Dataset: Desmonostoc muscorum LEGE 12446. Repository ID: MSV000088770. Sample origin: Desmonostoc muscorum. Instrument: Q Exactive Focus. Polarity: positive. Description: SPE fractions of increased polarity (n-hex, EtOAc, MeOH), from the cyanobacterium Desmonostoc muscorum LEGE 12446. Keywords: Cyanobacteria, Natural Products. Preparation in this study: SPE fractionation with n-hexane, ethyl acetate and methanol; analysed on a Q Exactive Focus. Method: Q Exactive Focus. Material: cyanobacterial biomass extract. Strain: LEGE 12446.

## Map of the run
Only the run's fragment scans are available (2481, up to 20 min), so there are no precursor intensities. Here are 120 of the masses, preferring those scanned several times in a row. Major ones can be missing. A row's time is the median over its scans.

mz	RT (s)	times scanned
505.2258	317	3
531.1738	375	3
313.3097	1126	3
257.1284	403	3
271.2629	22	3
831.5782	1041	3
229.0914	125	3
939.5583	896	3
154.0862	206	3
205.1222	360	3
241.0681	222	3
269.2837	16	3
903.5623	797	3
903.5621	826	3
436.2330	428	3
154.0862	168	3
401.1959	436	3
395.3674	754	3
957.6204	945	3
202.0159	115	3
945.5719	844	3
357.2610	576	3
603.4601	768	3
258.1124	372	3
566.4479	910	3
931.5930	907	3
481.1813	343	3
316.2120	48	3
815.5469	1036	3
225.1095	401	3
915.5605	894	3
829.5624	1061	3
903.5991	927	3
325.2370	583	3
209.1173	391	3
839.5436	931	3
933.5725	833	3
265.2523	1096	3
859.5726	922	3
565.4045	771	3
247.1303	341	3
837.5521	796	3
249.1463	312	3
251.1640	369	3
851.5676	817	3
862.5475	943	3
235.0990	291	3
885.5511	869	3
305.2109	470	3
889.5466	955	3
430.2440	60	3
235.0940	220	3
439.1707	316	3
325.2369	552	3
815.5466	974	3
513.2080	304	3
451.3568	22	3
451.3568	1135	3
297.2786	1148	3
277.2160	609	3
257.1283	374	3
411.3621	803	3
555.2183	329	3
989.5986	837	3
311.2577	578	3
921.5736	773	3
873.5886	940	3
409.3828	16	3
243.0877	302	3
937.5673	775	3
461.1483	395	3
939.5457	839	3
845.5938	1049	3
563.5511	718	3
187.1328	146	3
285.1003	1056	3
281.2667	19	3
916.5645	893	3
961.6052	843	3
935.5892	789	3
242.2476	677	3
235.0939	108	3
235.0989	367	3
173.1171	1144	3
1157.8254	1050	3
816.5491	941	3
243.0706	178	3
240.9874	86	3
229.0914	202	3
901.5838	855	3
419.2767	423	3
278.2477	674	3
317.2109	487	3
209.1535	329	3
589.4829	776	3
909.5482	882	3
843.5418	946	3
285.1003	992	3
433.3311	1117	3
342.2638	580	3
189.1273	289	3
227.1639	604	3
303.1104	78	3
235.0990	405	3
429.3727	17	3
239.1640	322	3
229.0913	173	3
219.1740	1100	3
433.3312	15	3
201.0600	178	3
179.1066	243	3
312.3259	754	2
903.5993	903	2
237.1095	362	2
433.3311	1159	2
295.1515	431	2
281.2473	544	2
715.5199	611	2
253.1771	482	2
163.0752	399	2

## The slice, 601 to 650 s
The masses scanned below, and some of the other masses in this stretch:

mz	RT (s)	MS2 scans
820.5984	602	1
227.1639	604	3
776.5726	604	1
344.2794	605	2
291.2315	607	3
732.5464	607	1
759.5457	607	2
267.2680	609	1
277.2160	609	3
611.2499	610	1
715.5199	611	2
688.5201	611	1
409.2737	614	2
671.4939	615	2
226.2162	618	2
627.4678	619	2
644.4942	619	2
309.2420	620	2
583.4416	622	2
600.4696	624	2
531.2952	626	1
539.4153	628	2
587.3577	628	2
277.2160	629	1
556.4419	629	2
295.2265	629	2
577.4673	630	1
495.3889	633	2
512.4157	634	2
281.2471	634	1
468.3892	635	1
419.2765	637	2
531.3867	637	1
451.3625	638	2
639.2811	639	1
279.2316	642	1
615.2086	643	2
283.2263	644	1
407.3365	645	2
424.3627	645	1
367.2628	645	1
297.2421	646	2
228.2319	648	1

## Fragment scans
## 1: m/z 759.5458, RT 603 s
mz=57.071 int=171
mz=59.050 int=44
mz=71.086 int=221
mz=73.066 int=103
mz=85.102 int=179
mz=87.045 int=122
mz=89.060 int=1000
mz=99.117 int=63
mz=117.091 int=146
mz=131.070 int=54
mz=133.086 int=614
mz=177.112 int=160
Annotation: Tentative composition C38H79O14+. Estimated probability 0.81. Class: Organooxygen compounds.
Peak formulas, by exact mass: 57.071: C4H9+; 59.050: C3H7O+; 71.086: C5H11+; 73.066: C4H9O+; 85.102: C6H13+; 87.045: C4H7O2+; 89.060: C4H9O2+; 99.117: C7H15+; 117.091: C6H13O2+; 131.070: C6H11O3+; 133.086: C6H13O3+

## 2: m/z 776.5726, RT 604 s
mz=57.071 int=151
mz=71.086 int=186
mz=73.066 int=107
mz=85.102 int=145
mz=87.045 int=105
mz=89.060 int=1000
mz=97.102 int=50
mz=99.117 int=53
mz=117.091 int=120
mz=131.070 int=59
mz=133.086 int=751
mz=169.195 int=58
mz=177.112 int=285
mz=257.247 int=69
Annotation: Tentative composition C38H82NO14+. Estimated probability 0.50. Class: Organooxygen compounds.
Peak formulas, by exact mass: 57.071: C4H9+; 71.086: C5H11+; 73.066: C4H9O+; 85.102: C6H13+; 87.045: C4H7O2+; 89.060: C4H9O2+; 97.102: C7H13+; 99.117: C7H15+; 117.091: C6H13O2+; 131.070: C6H11O3+; 133.086: C6H13O3+
Ranked candidates for C38H78O14 [M+NH4]+: CCCCCCCCCCCCOCCOCCOCCOCCOCCOCCOCCOCCOCCOCCOCCOCCOCCO 42%; other 58%

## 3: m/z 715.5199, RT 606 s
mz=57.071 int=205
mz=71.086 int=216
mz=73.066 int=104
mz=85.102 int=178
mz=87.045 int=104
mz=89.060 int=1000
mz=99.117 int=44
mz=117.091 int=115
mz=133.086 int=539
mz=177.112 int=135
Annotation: The ion is C36H75O13+. Estimated probability 0.97. Class: Organooxygen compounds.
Peak formulas, by exact mass: 57.071: C4H9+; 71.086: C5H11+; 73.066: C4H9O+; 85.102: C6H13+; 87.045: C4H7O2+; 89.060: C4H9O2+; 99.117: C7H15+; 117.091: C6H13O2+; 133.086: C6H13O3+

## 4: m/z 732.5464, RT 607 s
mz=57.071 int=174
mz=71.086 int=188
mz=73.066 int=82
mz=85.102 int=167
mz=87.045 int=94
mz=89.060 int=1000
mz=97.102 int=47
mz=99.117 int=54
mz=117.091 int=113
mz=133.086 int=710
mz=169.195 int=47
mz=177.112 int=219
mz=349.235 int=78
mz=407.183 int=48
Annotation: [M+NH4]+ of C36H74O13; a weak lead is CCCCCCCCCCCCOCCOCCOCCOCCOCCOCCOCCOCCOCCOCCOCCOCCO or something close to it. Estimated probability 0.53. Class: Organooxygen compounds.
Peak formulas, by exact mass: 57.071: C4H9+; 71.086: C5H11+; 73.066: C4H9O+; 85.102: C6H13+; 87.045: C4H7O2+; 89.060: C4H9O2+; 97.102: C7H13+; 99.117: C7H15+; 117.091: C6H13O2+; 133.086: C6H13O3+

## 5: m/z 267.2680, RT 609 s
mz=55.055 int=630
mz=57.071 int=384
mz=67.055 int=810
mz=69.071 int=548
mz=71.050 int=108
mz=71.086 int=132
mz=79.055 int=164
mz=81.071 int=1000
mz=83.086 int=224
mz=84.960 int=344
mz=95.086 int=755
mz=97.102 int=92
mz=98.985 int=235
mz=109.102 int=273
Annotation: The ion is C18H35O+. Estimated probability 1.00.
Peak formulas, by exact mass: 55.055: C4H7+; 57.071: C4H9+; 67.055: C5H7+; 69.071: C5H9+; 71.050: C4H7O+; 71.086: C5H11+; 79.055: C6H7+; 81.071: C6H9+; 83.086: C6H11+; 95.086: C7H11+; 97.102: C7H13+; 109.102: C8H13+

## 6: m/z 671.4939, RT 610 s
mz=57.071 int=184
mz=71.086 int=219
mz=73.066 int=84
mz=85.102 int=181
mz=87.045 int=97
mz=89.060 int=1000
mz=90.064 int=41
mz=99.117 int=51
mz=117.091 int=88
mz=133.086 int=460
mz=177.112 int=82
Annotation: [M+H]+ of C34H70O12; a weak lead is CCCCCCCCCCCCOCCOCCOCCOCCOCCOCCOCCOCCOCCOCCOCCO or something close to it. Estimated probability 0.52. Class: Organooxygen compounds.
Peak formulas, by exact mass: 57.071: C4H9+; 71.086: C5H11+; 73.066: C4H9O+; 85.102: C6H13+; 87.045: C4H7O2+; 89.060: C4H9O2+; 99.117: C7H15+; 117.091: C6H13O2+; 133.086: C6H13O3+

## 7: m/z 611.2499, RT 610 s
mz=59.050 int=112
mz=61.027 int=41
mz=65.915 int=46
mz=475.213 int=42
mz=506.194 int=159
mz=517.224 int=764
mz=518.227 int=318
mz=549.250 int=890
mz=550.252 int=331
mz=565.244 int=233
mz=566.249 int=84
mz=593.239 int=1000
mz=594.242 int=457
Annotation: Tentative composition C34H35N4O7+.

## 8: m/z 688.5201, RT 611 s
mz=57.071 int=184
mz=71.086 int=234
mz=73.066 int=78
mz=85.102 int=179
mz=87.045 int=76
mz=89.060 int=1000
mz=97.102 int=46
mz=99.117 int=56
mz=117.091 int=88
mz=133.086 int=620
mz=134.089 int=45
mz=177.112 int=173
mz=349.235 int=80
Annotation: Appears at about the same time as scan 6, and together they fit one molecule, C34H70O12, as [M+H]+ there and [M+NH4]+ here. [M+NH4]+ of C34H70O12; a weak lead is CCCCCCCCCCCCOCCOCCOCCOCCOCCOCCOCCOCCOCCOCCOCCO or something close to it. Estimated probability 0.56. Class: Organooxygen compounds.
Peak formulas, by exact mass: 57.071: C4H9+; 71.086: C5H11+; 73.066: C4H9O+; 85.102: C6H13+; 87.045: C4H7O2+; 89.060: C4H9O2+; 97.102: C7H13+; 99.117: C7H15+; 117.091: C6H13O2+; 133.086: C6H13O3+

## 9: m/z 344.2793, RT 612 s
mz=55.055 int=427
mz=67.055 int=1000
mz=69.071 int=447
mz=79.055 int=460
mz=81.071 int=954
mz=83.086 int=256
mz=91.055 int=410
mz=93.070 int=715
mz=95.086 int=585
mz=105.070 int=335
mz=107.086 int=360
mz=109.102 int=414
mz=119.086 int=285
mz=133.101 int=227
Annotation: Ion C19H38NO4+, likely [M+NH4]+ of C19H34O4; structure open. Estimated probability 0.94.
Peak formulas, by exact mass: 55.055: C4H7+; 67.055: C5H7+; 69.071: C5H9+; 79.055: C6H7+; 81.071: C6H9+; 83.086: C6H11+; 91.055: C7H7+; 93.070: C7H9+; 95.086: C7H11+; 105.070: C8H9+; 107.086: C8H11+; 109.102: C8H13+; 119.086: C9H11+; 133.101: C10H13+

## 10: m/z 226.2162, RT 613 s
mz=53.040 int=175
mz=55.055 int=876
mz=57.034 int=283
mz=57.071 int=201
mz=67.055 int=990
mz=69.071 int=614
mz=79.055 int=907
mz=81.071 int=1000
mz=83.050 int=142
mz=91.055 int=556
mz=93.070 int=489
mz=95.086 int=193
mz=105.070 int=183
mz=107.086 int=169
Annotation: Tentative composition C14H28NO+. The call may need more than this one scan. Estimated probability 0.83.
Peak formulas, by exact mass: 53.040: C4H5+; 55.055: C4H7+; 57.034: C3H5O+; 57.071: C4H9+; 67.055: C5H7+; 69.071: C5H9+; 79.055: C6H7+; 81.071: C6H9+; 83.050: C5H7O+; 91.055: C7H7+; 93.070: C7H9+; 95.086: C7H11+; 105.070: C8H9+; 107.086: C8H11+

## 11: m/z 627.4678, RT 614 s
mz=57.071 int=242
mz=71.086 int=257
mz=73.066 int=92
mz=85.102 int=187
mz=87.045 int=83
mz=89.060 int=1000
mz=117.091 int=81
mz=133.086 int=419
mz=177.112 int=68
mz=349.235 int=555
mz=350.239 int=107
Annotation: Ion C32H67O11+, likely [M+H]+ of C32H66O11; structure open. Estimated probability 0.95. Class: Organooxygen compounds.
Peak formulas, by exact mass: 57.071: C4H9+; 71.086: C5H11+; 73.066: C4H9O+; 85.102: C6H13+; 87.045: C4H7O2+; 89.060: C4H9O2+; 117.091: C6H13O2+; 133.086: C6H13O3+
Ranked candidates for C32H66O11 [M+H]+: CCCCCCCCCCCCOCCOCCOCCOCCOCCOCCOCCOCCOCCOCCO 50%; CC(C)CC(C)CC(CC(C)C)OCCOCCOCCOCCOCCOCCOCCOCCOCCOCCO 5%; other 45%

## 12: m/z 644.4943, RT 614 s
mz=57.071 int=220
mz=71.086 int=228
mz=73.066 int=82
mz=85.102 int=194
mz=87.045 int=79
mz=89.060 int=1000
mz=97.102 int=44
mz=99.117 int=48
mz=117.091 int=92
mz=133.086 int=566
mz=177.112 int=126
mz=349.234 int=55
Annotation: Appears at about the same time as scan 11, and the two masses fit one molecule, C32H66O11, as [M+H]+ there and [M+NH4]+ here. [M+NH4]+ of C32H66O11; a weak lead is CCCCCCCCCCCCOCCOCCOCCOCCOCCOCCOCCOCCOCCOCCO or something close to it. Estimated probability 0.54. Class: Organooxygen compounds.
Peak formulas, by exact mass: 57.071: C4H9+; 71.086: C5H11+; 73.066: C4H9O+; 85.102: C6H13+; 87.045: C4H7O2+; 89.060: C4H9O2+; 97.102: C7H13+; 99.117: C7H15+; 117.091: C6H13O2+; 133.086: C6H13O3+

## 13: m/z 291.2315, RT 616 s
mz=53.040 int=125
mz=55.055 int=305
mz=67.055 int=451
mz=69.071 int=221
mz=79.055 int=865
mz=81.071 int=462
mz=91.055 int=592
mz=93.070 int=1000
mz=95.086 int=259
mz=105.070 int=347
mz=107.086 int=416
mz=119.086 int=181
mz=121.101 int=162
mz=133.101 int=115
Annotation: The ion is C19H31O2+. Estimated probability 1.00. Class: Fatty Acyls.
Peak formulas, by exact mass: 53.040: C4H5+; 55.055: C4H7+; 67.055: C5H7+; 69.071: C5H9+; 79.055: C6H7+; 81.071: C6H9+; 91.055: C7H7+; 93.070: C7H9+; 95.086: C7H11+; 105.070: C8H9+; 107.086: C8H11+; 119.086: C9H11+; 121.101: C9H13+; 133.101: C10H13+

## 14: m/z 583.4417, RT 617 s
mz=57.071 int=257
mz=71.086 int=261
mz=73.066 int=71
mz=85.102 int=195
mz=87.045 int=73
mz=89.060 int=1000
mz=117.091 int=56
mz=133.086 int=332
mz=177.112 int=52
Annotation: Likely Polidocanol, CCCCCCCCCCCCOCCOCCOCCOCCOCCOCCOCCOCCOCCO or a close isomer (C30H62O10, [M+H]+). Estimated probability 0.87. Class: Organooxygen compounds.
Peak formulas, by exact mass: 57.071: C4H9+; 71.086: C5H11+; 73.066: C4H9O+; 85.102: C6H13+; 87.045: C4H7O2+; 89.060: C4H9O2+; 117.091: C6H13O2+; 133.086: C6H13O3+

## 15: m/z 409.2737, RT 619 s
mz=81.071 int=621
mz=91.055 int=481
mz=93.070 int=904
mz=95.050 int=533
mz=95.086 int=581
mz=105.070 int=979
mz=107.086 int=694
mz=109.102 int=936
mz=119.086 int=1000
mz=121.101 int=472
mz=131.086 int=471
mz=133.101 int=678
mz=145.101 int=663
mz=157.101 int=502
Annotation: Ion C27H37O3+, likely [M+H]+ of C27H36O3; structure open. Estimated probability 0.73.
Peak formulas, by exact mass: 81.071: C6H9+; 91.055: C7H7+; 93.070: C7H9+; 95.050: C6H7O+; 95.086: C7H11+; 105.070: C8H9+; 107.086: C8H11+; 109.102: C8H13+; 119.086: C9H11+; 121.101: C9H13+; 131.086: C10H11+; 133.101: C10H13+; 145.101: C11H13+
Ranked candidates for C27H36O3 [M+H]+: Apo-10'-violaxanthal, CC(C=CC=O)=CC=CC=C(C)C=CC=C(C)C=CC12OC1(C)CC(O)CC2(C)C 16%; CC(C=CC=O)=CC=CC=C(C)C=CC=C(C)C1C=C2C(C)(C)CC(O)CC2(C)O1 (in silico) 7%; other 77%

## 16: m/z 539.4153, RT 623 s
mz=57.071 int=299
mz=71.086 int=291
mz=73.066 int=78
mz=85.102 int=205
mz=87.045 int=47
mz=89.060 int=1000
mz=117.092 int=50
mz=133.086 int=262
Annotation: Likely Octaethylene glycol monododecyl ether, CCCCCCCCCCCCOCCOCCOCCOCCOCCOCCOCCOCCO or a close isomer (C28H58O9, [M+H]+). Estimated probability 0.72. Class: Organooxygen compounds.
Peak formulas, by exact mass: 57.071: C4H9+; 71.086: C5H11+; 73.066: C4H9O+; 85.102: C6H13+; 87.045: C4H7O2+; 89.060: C4H9O2+; 117.092: C6H13O2+; 133.086: C6H13O3+

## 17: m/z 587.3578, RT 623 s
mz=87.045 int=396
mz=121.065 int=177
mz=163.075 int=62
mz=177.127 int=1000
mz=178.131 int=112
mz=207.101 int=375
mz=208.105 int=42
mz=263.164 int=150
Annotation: Level 2: C34H50O8 | [M+H]+ | Cc1cc(CCC(=O)OCCOCCOCCOC(=O)CCc2cc(C)c(O)c(C(C)(C)C)c2)cc(C(C)(C)C)c1O.
Peak formulas, by exact mass: 87.045: C4H7O2+; 121.065: C8H9O+

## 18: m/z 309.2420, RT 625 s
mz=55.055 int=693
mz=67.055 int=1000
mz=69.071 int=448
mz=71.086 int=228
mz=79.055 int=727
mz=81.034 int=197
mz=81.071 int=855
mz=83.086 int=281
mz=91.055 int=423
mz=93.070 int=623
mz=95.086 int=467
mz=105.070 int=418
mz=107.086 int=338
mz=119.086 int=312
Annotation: Tentatively the lipid MG 16:2 (C19H34O4, [M+H-H2O]+). Estimated probability 0.56.
Peak formulas, by exact mass: 55.055: C4H7+; 67.055: C5H7+; 69.071: C5H9+; 71.086: C5H11+; 79.055: C6H7+; 81.034: C5H5O+; 81.071: C6H9+; 83.086: C6H11+; 91.055: C7H7+; 93.070: C7H9+; 95.086: C7H11+; 105.070: C8H9+; 107.086: C8H11+; 119.086: C9H11+

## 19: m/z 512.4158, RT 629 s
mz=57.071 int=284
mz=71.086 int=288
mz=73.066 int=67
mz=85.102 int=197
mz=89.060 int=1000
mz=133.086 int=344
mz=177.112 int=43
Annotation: [M+NH4]+ of C26H54O8; a weak lead is Dodecylheptaglycol, CCCCCCCCCCCCOCCOCCOCCOCCOCCOCCOCCO or something close to it. Estimated probability 0.54. Class: Organooxygen compounds.
Peak formulas, by exact mass: 57.071: C4H9+; 71.086: C5H11+; 73.066: C4H9O+; 85.102: C6H13+; 89.060: C4H9O2+; 133.086: C6H13O3+; 177.112: C8H17O4+

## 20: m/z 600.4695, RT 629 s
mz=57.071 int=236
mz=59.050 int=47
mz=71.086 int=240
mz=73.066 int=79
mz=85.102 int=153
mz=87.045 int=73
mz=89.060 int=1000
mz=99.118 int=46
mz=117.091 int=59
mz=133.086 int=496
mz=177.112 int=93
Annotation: Appears at about the same time as scan 14, and together they fit one molecule, C30H62O10, as [M+H]+ there and [M+NH4]+ here. Level 2: Polidocanol | C30H62O10 | [M+NH4]+ | CCCCCCCCCCCCOCCOCCOCCOCCOCCOCCOCCOCCOCCO The spectrum does not place double bonds or branches. Compound class: Organic oxygen compounds / Organooxygen compounds.
Peak formulas, by exact mass: 57.071: C4H9+; 71.086: C5H11+; 73.066: C4H9O+; 85.102: C6H13+; 87.045: C4H7O2+; 89.060: C4H9O2+; 99.118: C7H15+; 117.091: C6H13O2+; 133.086: C6H13O3+

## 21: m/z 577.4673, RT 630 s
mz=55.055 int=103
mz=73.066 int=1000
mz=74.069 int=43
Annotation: The ion is C32H65O8+. Estimated probability 0.92.
Peak formulas, by exact mass: 55.055: C4H7+; 73.066: C4H9O+

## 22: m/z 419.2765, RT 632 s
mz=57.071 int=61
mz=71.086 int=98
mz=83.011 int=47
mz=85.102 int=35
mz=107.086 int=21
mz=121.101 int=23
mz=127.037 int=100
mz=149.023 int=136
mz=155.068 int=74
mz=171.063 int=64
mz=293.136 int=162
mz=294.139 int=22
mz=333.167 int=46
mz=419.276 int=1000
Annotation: Low-mass fragments fit 107.086 C8H11+, 85.102 C6H13+, 71.086 C5H11+. Formula: undetermined. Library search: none.

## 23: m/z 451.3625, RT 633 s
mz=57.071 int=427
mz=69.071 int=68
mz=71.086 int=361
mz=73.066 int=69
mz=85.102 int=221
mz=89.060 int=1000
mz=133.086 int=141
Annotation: [M+H]+ of C24H50O7; a weak lead is Hexaethylene glycol monododecyl ether, CCCCCCCCCCCCOCCOCCOCCOCCOCCOCCO or something close to it. Estimated probability 0.55. Class: Organooxygen compounds.
Peak formulas, by exact mass: 57.071: C4H9+; 69.071: C5H9+; 71.086: C5H11+; 73.066: C4H9O+; 85.102: C6H13+

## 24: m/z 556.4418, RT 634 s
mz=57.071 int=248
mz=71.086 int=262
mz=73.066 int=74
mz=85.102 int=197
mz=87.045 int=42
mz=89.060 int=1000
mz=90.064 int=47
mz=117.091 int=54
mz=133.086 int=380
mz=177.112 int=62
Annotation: Comes out with scan 16, and the two masses fit one molecule, C28H58O9, as [M+H]+ there and [M+NH4]+ here. Likely Octaethylene glycol monododecyl ether, CCCCCCCCCCCCOCCOCCOCCOCCOCCOCCOCCOCCO or a close isomer (C28H58O9, [M+NH4]+). Estimated probability 0.74. Class: Organooxygen compounds.
Peak formulas, by exact mass: 57.071: C4H9+; 71.086: C5H11+; 73.066: C4H9O+; 85.102: C6H13+; 87.045: C4H7O2+; 89.060: C4H9O2+; 117.091: C6H13O2+; 133.086: C6H13O3+

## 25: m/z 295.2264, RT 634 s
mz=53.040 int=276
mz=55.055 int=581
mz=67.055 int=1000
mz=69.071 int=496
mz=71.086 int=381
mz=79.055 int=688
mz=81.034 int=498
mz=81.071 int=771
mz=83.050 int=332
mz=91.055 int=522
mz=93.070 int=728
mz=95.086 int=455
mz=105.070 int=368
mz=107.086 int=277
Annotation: Ion C18H31O3+, likely [M+H]+ of C18H30O3; structure open. Estimated probability 0.73.
Peak formulas, by exact mass: 53.040: C4H5+; 55.055: C4H7+; 67.055: C5H7+; 69.071: C5H9+; 71.086: C5H11+; 79.055: C6H7+; 81.034: C5H5O+; 81.071: C6H9+; 83.050: C5H7O+; 91.055: C7H7+; 93.070: C7H9+; 95.086: C7H11+; 105.070: C8H9+; 107.086: C8H11+

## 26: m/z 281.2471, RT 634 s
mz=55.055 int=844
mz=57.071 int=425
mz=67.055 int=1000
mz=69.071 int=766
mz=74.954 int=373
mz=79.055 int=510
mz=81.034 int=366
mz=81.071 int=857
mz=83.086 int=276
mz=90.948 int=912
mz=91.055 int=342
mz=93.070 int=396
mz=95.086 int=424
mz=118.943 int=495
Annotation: The ion is C18H33O2+. Estimated probability 1.00. Class: Fatty Acyls.
Peak formulas, by exact mass: 55.055: C4H7+; 57.071: C4H9+; 67.055: C5H7+; 69.071: C5H9+; 79.055: C6H7+; 81.034: C5H5O+; 81.071: C6H9+; 83.086: C6H11+; 91.055: C7H7+; 93.070: C7H9+; 95.086: C7H11+

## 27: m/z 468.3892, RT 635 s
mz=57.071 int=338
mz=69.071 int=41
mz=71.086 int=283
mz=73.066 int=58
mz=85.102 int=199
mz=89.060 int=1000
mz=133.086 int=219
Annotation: Comes out with scan 23, and together they fit one molecule, C24H50O7, as [M+H]+ there and [M+NH4]+ here. [M+NH4]+ of C24H50O7; a weak lead is Hexaethylene glycol monododecyl ether, CCCCCCCCCCCCOCCOCCOCCOCCOCCOCCO or something close to it. Estimated probability 0.55. Class: Organooxygen compounds.
Peak formulas, by exact mass: 57.071: C4H9+; 69.071: C5H9+; 71.086: C5H11+; 73.066: C4H9O+; 85.102: C6H13+

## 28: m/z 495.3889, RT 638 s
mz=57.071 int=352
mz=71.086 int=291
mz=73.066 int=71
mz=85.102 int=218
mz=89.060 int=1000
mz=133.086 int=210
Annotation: Elutes with scan 19, and the two masses fit one molecule, C26H54O8, as [M+NH4]+ there and [M+H]+ here. [M+H]+ of C26H54O8; a weak lead is Dodecylheptaglycol, CCCCCCCCCCCCOCCOCCOCCOCCOCCOCCOCCO or something close to it. Estimated probability 0.51. Class: Organooxygen compounds.
Peak formulas, by exact mass: 57.071: C4H9+; 71.086: C5H11+; 73.066: C4H9O+; 85.102: C6H13+; 89.060: C4H9O2+; 133.086: C6H13O3+

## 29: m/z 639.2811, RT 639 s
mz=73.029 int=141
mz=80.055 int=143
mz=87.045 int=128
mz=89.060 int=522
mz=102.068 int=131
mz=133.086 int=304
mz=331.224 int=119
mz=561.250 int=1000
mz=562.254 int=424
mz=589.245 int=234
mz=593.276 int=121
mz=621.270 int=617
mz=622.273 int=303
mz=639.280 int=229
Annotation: Ion C36H39N4O7+, likely [M+H]+ of C36H38N4O7; structure open. Estimated probability 0.73.
Peak formulas, by exact mass: 73.029: C3H5O2+; 87.045: C4H7O2+; 561.250: C31H35N3O7+•; 639.280: precursor
Ranked candidates for C36H38N4O7 [M+H]+: C=Cc1c2[nH]c(c1CO)C=C1NC(=C3c4[nH]c(c(C)c4C(=O)C3C(=O)OC)C=c3[nH]c(c(C=O)c3CC)=C2)C(CCC(=O)OC)C1C 19%; C=Cc1c2[nH]c(c1C)C=C1NC(=C3c4[nH]c(c(CO)c4C(=O)C3C(=O)OC)C=c3[nH]c(c(C=O)c3CC)=C2)C(CCC(=O)OC)C1C 12%; CCC1=C(C=O)c2cc3[nH]c(c(C)c4nc(c5c6[nH]c(cc1n2)c(CC)c6C(=O)C5)C(CCC(=O)OC)C4C)c(C(=O)O)c3C(C)O (in silico) 4%; other 65%

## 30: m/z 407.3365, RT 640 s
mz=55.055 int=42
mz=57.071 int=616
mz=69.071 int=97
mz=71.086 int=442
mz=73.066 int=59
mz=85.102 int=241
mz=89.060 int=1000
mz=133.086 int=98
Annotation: Likely Laureth-5, CCCCCCCCCCCCOCCOCCOCCOCCOCCO or a close isomer (C22H46O6, [M+H]+). Estimated probability 0.80. Class: Organooxygen compounds.
Peak formulas, by exact mass: 55.055: C4H7+; 57.071: C4H9+; 69.071: C5H9+; 71.086: C5H11+; 73.066: C4H9O+; 85.102: C6H13+

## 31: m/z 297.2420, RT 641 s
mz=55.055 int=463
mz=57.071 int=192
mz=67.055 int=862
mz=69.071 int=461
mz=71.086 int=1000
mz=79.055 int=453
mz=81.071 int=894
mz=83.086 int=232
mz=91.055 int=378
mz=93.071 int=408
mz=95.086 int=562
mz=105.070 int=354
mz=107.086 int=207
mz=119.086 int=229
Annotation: Tentatively the lipid FA 18:2;O (C18H32O3, [M+H]+). Estimated probability 0.59.
Peak formulas, by exact mass: 55.055: C4H7+; 57.071: C4H9+; 67.055: C5H7+; 69.071: C5H9+; 71.086: C5H11+; 79.055: C6H7+; 81.071: C6H9+; 83.086: C6H11+; 91.055: C7H7+; 93.071: C7H9+; 95.086: C7H11+; 105.070: C8H9+; 107.086: C8H11+; 119.086: C9H11+

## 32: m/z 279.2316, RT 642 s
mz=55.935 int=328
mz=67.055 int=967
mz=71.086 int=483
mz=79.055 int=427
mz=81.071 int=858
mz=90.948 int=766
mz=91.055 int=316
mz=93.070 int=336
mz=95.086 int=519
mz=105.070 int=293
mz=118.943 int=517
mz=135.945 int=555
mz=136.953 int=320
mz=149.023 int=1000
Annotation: The ion is C18H31O2+. Estimated probability 1.00. Class: Fatty Acyls.
Peak formulas, by exact mass: 67.055: C5H7+; 71.086: C5H11+; 79.055: C6H7+; 81.071: C6H9+; 91.055: C7H7+; 93.070: C7H9+; 95.086: C7H11+; 105.070: C8H9+

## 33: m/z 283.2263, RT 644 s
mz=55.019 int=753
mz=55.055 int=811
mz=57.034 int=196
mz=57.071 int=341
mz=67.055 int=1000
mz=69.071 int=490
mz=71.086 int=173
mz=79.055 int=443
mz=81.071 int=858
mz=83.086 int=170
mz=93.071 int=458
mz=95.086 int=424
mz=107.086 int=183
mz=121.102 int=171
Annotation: The ion is C17H31O3+. Estimated probability 1.00.
Peak formulas, by exact mass: 55.019: C3H3O+; 55.055: C4H7+; 57.034: C3H5O+; 57.071: C4H9+; 67.055: C5H7+; 69.071: C5H9+; 71.086: C5H11+; 79.055: C6H7+; 81.071: C6H9+; 83.086: C6H11+; 93.071: C7H9+; 95.086: C7H11+; 107.086: C8H11+; 121.102: C9H13+

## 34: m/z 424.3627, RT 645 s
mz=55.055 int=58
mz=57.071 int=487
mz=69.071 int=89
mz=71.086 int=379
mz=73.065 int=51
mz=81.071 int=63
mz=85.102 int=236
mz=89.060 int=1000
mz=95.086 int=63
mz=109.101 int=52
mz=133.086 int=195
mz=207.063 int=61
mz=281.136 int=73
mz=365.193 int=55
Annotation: Appears at about the same time as scan 30, and the two masses fit one molecule, C22H46O6, as [M+H]+ there and [M+NH4]+ here. [M+NH4]+ of C22H46O6; a weak lead is Laureth-5, CCCCCCCCCCCCOCCOCCOCCOCCOCCO or something close to it. Estimated probability 0.64. Class: Organooxygen compounds.
Peak formulas, by exact mass: 55.055: C4H7+; 57.071: C4H9+; 69.071: C5H9+; 71.086: C5H11+; 73.065: C4H9O+; 81.071: C6H9+; 85.102: C6H13+; 95.086: C7H11+; 109.101: C8H13+

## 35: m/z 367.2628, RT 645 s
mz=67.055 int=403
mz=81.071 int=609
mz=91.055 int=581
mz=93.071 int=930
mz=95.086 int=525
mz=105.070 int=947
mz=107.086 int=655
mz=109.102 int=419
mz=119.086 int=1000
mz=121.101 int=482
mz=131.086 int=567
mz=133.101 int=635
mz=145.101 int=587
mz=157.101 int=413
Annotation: The ion is C25H35O2+. Estimated probability 0.99. Class: Prenol lipids.
Peak formulas, by exact mass: 67.055: C5H7+; 81.071: C6H9+; 91.055: C7H7+; 93.071: C7H9+; 95.086: C7H11+; 105.070: C8H9+; 107.086: C8H11+; 109.102: C8H13+; 119.086: C9H11+; 121.101: C9H13+; 131.086: C10H11+; 133.101: C10H13+
Ranked candidates: CC(C=O)=CC=CC=C(C)C=CC=C(C)C=CC1C(C)=CC(O)CC1(C)C as [M+H]+ 19%; CC(C=O)=CC=CC=C(C)C=CC=C(C)C=CC1(O)C(C)(C)CCCC1(C)O as [M+H-H2O]+ 8%; other 73%

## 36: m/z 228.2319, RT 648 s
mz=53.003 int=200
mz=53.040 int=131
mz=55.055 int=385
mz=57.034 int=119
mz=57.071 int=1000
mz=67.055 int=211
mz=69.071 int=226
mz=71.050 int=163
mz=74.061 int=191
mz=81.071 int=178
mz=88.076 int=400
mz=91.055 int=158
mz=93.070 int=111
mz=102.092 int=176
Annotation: [M+H]+ of C14H29NO; a weak lead is Tetradecanamide, CCCCCCCCCCCCCC(N)=O or something close to it. Estimated probability 0.51.
Peak formulas, by exact mass: 53.040: C4H5+; 55.055: C4H7+; 57.034: C3H5O+; 57.071: C4H9+; 67.055: C5H7+; 69.071: C5H9+; 71.050: C4H7O+; 74.061: C3H8NO+; 81.071: C6H9+; 88.076: C4H10NO+; 93.070: C7H9+; 102.092: C5H12NO+
Ranked candidates for C14H29NO [M+H]+: Tetradecanamide, CCCCCCCCCCCCCC(N)=O 23%; other 77%

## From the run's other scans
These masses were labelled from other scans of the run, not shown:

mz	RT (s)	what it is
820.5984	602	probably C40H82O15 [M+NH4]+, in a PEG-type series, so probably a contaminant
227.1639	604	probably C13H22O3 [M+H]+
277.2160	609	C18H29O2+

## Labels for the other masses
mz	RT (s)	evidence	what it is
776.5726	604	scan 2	tentatively C38H82NO14+, in a PEG-type series, so probably a contaminant
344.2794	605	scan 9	probably C19H34O4 [M+NH4]+
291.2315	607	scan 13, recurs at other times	C19H31O2+ (perhaps background, or a peak's tail)
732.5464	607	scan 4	tentatively CCCCCCCCCCCCOCCOCCOCCOCCOCCOCCOCCOCCOCCOCCOCCOCCO or an isomer, C36H74O13 [M+NH4]+, usually a lab contaminant
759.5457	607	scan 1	tentatively C38H79O14+, in a PEG-type series, so probably a contaminant
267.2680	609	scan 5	C18H35O+
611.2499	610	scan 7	tentatively C34H35N4O7+
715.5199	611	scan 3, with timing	probably [M+H]+ of the molecule that gives 732.5464 (C36H74O13), usually a lab contaminant
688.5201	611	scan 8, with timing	probably [M+NH4]+ of the molecule that gives 671.4939 (C34H70O12), usually a lab contaminant
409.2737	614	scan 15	probably C27H36O3 [M+H]+
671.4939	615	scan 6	tentatively CCCCCCCCCCCCOCCOCCOCCOCCOCCOCCOCCOCCOCCOCCOCCO or an isomer, C34H70O12 [M+H]+, usually a lab contaminant
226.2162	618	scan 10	tentatively C14H28NO+
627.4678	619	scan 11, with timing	probably [M+H]+ of the molecule that gives 644.4942 (tentatively CCCCCCCCCCCCOCCOCCOCCOCCOCCOCCOCCOCCOCCOCCO or an isomer), usually a lab contaminant
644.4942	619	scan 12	tentatively CCCCCCCCCCCCOCCOCCOCCOCCOCCOCCOCCOCCOCCOCCO or an isomer, C32H66O11 [M+NH4]+, usually a lab contaminant
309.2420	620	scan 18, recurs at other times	tentatively MG 16:2, C19H34O4 [M+H-H2O]+ (perhaps background, or a peak's tail)
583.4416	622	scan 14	likely Polidocanol or an isomer, C30H62O10 [M+H]+, usually a lab contaminant
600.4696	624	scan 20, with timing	probably [M+NH4]+ of the molecule that gives 583.4416 (likely Polidocanol or an isomer), usually a lab contaminant
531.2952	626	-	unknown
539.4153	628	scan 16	likely Octaethylene glycol monododecyl ether or an isomer, C28H58O9 [M+H]+, usually a lab contaminant
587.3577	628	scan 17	putatively Cc1cc(CCC(=O)OCCOCCOCCOC(=O)CCc2cc(C)c(O)c(C(C)(C)C)c2)cc(C(C)(C)C)c1O, C34H50O8 [M+H]+, usually a lab contaminant
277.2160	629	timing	probably [M+H-H2O]+ of the molecule that gives 295.2265 (C18H30O3)
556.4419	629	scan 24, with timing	probably [M+NH4]+ of the molecule that gives 539.4153 (likely Octaethylene glycol monododecyl ether or an isomer), usually a lab contaminant
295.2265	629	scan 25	probably C18H30O3 [M+H]+
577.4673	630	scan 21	C32H65O8+
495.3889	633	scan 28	tentatively Dodecylheptaglycol or an isomer, C26H54O8 [M+H]+, usually a lab contaminant
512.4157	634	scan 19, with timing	probably [M+NH4]+ of the molecule that gives 495.3889 (tentatively Dodecylheptaglycol or an isomer), usually a lab contaminant
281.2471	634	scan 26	C18H33O2+
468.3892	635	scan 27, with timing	probably [M+NH4]+ of the molecule that gives 451.3625 (tentatively Hexaethylene glycol monododecyl ether or an isomer), usually a lab contaminant
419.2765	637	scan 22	unknown
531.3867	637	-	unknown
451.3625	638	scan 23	tentatively Hexaethylene glycol monododecyl ether or an isomer, C24H50O7 [M+H]+, usually a lab contaminant
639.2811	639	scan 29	probably C36H38N4O7 [M+H]+
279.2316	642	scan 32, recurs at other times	C18H31O2+ (perhaps background, or a peak's tail)
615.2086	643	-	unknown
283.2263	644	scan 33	C17H31O3+
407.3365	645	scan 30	likely Laureth-5 or an isomer, C22H46O6 [M+H]+, usually a lab contaminant
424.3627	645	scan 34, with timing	probably [M+NH4]+ of the molecule that gives 407.3365 (likely Laureth-5 or an isomer), usually a lab contaminant
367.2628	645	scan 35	C25H35O2+
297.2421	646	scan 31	tentatively FA 18:2;O, C18H32O3 [M+H]+
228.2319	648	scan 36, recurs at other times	tentatively Tetradecanamide or an isomer, C14H29NO [M+H]+, usually a lab contaminant (perhaps background, or a peak's tail)

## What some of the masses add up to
- At 607 s, 2 masses probably come from one molecule, tentatively CCCCCCCCCCCCOCCOCCOCCOCCOCCOCCOCCOCCOCCOCCOCCOCCO or an isomer (C36H74O13), usually a lab contaminant: 732.5464 [M+NH4]+ and 715.5199 [M+H]+.
- At 615 s, 2 masses probably come from one molecule, tentatively CCCCCCCCCCCCOCCOCCOCCOCCOCCOCCOCCOCCOCCOCCOCCO or an isomer (C34H70O12), usually a lab contaminant: 671.4939 [M+H]+ and 688.5201 [M+NH4]+.
- At 619 s, 2 masses probably come from one molecule, tentatively CCCCCCCCCCCCOCCOCCOCCOCCOCCOCCOCCOCCOCCOCCO or an isomer (C32H66O11), usually a lab contaminant: 644.4942 [M+NH4]+ and 627.4678 [M+H]+.
- At 622 s, 2 masses probably come from one molecule, likely Polidocanol or an isomer (C30H62O10), usually a lab contaminant: 583.4416 [M+H]+ and 600.4696 [M+NH4]+.
- At 628 s, 2 masses probably come from one molecule, likely Octaethylene glycol monododecyl ether or an isomer (C28H58O9), usually a lab contaminant: 539.4153 [M+H]+ and 556.4419 [M+NH4]+.
- At 629 s, 2 masses probably come from one molecule, C18H30O3: 295.2265 [M+H]+ and 277.2160 [M+H-H2O]+.
- At 633 s, 2 masses probably come from one molecule, tentatively Dodecylheptaglycol or an isomer (C26H54O8), usually a lab contaminant: 495.3889 [M+H]+ and 512.4157 [M+NH4]+.
- At 638 s, 2 masses probably come from one molecule, tentatively Hexaethylene glycol monododecyl ether or an isomer (C24H50O7), usually a lab contaminant: 451.3625 [M+H]+ and 468.3892 [M+NH4]+.
- At 645 s, 2 masses probably come from one molecule, likely Laureth-5 or an isomer (C22H46O6), usually a lab contaminant: 407.3365 [M+H]+ and 424.3627 [M+NH4]+.